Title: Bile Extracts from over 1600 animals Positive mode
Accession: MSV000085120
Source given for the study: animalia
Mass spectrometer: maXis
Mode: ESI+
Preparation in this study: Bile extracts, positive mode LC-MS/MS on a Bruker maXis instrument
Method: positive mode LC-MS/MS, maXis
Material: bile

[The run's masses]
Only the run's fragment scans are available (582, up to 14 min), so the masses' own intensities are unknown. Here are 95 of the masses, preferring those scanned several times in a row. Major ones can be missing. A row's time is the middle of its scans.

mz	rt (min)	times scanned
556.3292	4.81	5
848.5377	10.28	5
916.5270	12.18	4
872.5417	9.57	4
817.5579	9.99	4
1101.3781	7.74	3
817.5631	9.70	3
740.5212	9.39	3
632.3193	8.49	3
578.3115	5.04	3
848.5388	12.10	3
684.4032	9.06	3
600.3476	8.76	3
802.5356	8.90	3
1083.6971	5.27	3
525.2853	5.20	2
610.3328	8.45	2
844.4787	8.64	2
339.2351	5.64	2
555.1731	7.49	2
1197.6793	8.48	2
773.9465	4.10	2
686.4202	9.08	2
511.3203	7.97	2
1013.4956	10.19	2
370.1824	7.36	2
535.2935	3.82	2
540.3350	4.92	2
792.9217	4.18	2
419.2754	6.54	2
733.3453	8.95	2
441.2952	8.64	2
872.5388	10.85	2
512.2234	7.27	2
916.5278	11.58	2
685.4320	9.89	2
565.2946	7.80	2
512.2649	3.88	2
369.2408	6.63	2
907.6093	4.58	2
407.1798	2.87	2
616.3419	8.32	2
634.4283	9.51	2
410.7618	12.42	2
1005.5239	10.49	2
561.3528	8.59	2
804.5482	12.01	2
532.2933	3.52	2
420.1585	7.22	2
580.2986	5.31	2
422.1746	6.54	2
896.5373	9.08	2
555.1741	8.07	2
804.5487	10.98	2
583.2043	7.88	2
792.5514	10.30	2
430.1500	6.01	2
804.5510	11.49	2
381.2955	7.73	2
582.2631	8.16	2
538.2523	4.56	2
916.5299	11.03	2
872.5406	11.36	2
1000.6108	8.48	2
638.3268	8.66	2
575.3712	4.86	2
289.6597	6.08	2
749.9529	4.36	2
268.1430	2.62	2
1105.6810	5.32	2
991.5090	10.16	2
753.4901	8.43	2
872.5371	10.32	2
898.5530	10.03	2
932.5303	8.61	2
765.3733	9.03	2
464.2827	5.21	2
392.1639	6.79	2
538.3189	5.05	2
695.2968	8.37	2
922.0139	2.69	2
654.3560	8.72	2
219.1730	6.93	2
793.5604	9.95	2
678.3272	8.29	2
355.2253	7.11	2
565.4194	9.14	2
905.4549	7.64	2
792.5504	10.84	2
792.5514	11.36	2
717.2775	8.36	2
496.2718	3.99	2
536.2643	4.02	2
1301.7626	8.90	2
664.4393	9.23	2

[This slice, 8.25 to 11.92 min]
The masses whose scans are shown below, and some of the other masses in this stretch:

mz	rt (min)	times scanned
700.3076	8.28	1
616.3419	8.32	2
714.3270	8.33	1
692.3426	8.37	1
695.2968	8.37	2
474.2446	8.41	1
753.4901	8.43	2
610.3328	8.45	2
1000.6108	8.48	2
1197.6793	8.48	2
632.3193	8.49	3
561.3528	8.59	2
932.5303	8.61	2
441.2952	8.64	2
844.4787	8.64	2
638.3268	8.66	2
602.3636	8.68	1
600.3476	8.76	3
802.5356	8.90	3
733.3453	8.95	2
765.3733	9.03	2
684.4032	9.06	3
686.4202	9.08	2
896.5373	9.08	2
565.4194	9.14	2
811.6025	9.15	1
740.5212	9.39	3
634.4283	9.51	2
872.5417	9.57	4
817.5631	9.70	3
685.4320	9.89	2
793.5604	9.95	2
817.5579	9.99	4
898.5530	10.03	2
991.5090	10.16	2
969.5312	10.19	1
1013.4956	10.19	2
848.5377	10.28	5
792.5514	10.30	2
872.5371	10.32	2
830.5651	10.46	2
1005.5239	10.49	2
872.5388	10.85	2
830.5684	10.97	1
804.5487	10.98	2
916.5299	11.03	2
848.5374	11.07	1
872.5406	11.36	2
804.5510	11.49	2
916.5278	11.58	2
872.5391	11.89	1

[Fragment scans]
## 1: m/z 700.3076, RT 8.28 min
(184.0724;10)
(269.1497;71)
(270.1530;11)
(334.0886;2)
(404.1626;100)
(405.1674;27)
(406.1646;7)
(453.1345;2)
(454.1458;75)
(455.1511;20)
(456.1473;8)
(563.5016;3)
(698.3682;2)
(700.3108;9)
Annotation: Unassigned.

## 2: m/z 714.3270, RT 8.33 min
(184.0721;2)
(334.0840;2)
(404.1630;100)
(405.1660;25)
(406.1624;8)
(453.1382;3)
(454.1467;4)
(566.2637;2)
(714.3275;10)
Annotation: Candidate ion formulas, none certain: C41H48NO10+ 0.18.

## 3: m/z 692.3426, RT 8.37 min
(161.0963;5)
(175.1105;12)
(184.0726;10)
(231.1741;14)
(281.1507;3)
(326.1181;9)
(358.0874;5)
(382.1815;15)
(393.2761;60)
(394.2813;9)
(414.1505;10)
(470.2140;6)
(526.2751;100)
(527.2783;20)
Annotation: Candidate ion formulas, none certain: C34H55NNaO10S+ 0.20.

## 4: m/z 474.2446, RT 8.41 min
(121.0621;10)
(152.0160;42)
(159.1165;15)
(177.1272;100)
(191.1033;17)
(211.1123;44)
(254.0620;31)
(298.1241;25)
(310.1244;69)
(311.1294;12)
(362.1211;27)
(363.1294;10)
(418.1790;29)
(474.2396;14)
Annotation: Mass differences fit C4H8 to 418.1790. Fragments with one fitting formula: 159.1165 C12H15+.

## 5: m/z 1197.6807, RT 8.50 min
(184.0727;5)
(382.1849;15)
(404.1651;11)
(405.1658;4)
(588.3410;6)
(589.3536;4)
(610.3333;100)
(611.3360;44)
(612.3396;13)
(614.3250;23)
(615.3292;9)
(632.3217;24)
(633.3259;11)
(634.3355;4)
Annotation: Tentative composition C66H98N2NaO16+. Much of the strong signal is not assigned to this ion.

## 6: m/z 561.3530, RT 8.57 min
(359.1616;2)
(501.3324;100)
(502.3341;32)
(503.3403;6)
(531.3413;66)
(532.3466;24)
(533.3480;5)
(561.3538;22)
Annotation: Tentative composition C34H50NaO5+.
Peaks:
531.3413: C33H48NaO4+ (CH2O lost)
561.3538: C34H50NaO5+ precursor

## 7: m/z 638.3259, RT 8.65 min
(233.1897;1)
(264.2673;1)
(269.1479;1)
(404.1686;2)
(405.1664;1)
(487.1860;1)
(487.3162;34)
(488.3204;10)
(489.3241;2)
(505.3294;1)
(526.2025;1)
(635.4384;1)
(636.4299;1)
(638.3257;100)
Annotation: Candidate ion formulas, none certain: C31H48N3O11+ 0.09.

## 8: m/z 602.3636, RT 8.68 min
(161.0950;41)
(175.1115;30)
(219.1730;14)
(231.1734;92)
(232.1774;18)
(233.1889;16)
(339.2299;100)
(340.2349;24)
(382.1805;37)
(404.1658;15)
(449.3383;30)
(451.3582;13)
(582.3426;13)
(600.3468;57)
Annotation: Candidate ion formulas, none certain: C32H53NNaO8+ 0.13.

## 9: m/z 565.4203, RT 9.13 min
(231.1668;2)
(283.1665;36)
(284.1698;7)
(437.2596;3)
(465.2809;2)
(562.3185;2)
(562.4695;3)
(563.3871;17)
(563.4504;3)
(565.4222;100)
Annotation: Tentative composition C35H58NaO4+. Another ion of the same compound would help confirm this.

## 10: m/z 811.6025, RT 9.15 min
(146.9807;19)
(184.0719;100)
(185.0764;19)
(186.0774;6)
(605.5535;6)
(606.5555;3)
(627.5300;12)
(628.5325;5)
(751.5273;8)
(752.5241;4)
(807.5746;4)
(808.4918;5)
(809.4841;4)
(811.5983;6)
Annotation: Likely the lipid PC 38:4 (C46H84NO8P, [M+H]+). What was isolated is the M+1 isotope of that ion.

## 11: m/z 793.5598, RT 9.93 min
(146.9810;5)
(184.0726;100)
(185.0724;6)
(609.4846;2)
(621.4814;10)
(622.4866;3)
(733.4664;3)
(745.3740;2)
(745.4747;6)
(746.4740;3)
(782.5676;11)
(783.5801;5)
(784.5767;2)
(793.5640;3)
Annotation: Tentative composition C45H79NO8P+.

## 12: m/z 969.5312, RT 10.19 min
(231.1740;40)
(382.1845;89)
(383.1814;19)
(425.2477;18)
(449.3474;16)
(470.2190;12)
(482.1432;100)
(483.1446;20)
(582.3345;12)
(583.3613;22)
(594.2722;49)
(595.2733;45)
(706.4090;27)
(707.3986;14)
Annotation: No annotation.

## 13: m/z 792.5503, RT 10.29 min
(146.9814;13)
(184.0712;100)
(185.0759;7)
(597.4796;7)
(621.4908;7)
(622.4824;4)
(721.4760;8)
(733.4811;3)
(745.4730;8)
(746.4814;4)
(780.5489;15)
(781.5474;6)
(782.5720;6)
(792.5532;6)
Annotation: Tentative composition C45H79NO8P+.
Peaks:
597.4796: C32H70O7P+
721.4760: C41H70O8P+ (C4H9N lost)
792.5532: C45H79NO8P+ precursor

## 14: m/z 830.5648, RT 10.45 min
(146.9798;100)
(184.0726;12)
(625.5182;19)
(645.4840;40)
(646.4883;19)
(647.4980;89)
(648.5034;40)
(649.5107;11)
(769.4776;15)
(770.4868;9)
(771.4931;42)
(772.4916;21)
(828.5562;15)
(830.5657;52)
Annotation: Ion formula C46H82NNaO8P+; adduct and structure open.

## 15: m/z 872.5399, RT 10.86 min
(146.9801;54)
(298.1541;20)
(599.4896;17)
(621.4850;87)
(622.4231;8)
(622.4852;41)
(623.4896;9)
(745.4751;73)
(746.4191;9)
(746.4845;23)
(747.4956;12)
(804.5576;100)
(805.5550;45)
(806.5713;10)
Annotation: Tentative composition C47H80NNaO10P+. Another ion of the same compound would help confirm this.
Peaks:
146.9801: C2H5NaO4P+
621.4850: C41H65O4+
805.5550: C46H80NO8P+•

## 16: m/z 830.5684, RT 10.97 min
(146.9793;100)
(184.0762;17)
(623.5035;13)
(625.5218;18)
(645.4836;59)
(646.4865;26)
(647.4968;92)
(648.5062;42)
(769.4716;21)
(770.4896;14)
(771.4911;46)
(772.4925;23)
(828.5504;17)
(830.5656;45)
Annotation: Ion formula C46H82NNaO8P+; adduct and structure open. Class: Glycerophospholipids.
Peaks:
771.4911: C43H73NaO8P+ (C3H9N lost)
830.5656: C46H82NNaO8P+ precursor

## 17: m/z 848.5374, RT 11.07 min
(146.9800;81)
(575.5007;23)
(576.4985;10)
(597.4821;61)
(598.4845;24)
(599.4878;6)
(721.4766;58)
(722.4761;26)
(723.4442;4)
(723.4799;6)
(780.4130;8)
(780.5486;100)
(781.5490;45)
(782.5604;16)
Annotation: Tentative composition C45H80NNaO10P+. Another ion of the same compound would help confirm this.
Peaks:
146.9800: C2H5NaO4P+
575.5007: C37H67O4+

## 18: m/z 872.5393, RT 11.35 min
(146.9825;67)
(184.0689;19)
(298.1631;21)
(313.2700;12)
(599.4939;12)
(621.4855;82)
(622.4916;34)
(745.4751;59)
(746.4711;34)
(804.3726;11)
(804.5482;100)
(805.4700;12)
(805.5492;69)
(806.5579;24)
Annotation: Tentative composition C47H80NNaO10P+. Another ion of the same compound would help confirm this.
Peaks:
146.9825: C4H4O4P+
298.1631: C15H24NO5+
621.4855: C41H65O4+

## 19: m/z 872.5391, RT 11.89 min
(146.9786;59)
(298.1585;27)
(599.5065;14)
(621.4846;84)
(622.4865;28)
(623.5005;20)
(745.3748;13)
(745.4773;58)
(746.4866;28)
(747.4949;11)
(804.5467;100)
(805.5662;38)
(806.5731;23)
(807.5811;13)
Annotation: Tentative composition C47H80NNaO10P+. Another ion of the same compound would help confirm this.
Peaks:
146.9786: C3HNO6+•
298.1585: C22H20N+

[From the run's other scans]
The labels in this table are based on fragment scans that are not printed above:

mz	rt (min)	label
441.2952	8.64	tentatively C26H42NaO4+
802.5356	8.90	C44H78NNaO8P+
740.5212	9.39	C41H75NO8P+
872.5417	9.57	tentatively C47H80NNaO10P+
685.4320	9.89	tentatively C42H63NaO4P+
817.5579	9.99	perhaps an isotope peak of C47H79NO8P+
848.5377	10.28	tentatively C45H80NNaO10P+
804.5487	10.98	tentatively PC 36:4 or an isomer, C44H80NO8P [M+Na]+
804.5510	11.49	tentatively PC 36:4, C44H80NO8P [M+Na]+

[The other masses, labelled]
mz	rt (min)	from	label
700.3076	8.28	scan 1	unlabelled
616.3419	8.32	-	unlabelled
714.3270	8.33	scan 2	unlabelled
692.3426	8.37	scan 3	unlabelled
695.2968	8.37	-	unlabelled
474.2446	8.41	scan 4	unlabelled
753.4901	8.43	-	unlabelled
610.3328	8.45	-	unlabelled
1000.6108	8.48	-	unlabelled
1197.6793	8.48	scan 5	tentatively C66H98N2NaO16+ (the spectrum may be mixed)
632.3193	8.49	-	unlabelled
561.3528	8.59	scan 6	tentatively C34H50NaO5+
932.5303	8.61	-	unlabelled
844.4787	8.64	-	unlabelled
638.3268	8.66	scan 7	unlabelled
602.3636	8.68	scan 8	unlabelled
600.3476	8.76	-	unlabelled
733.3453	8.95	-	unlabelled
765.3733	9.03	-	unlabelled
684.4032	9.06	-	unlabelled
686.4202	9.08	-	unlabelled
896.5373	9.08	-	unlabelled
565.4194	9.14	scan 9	tentatively C35H58NaO4+
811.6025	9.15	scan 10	perhaps an isotope peak of C46H85NO8P+
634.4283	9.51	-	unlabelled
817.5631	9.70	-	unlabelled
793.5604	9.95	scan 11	perhaps an isotope peak of C45H79NO8P+
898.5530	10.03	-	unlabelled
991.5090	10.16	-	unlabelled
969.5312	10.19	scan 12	unlabelled
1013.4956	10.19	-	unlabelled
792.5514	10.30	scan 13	tentatively C45H79NO8P+
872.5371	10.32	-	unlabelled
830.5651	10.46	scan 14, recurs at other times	C46H82NNaO8P+ (perhaps background, or a peak's tail)
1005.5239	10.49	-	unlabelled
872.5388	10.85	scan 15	tentatively C47H80NNaO10P+
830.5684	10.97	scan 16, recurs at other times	C46H82NNaO8P+ (perhaps background, or a peak's tail)
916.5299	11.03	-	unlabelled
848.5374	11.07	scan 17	tentatively C45H80NNaO10P+
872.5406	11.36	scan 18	tentatively C47H80NNaO10P+
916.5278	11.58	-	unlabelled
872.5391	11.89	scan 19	tentatively C47H80NNaO10P+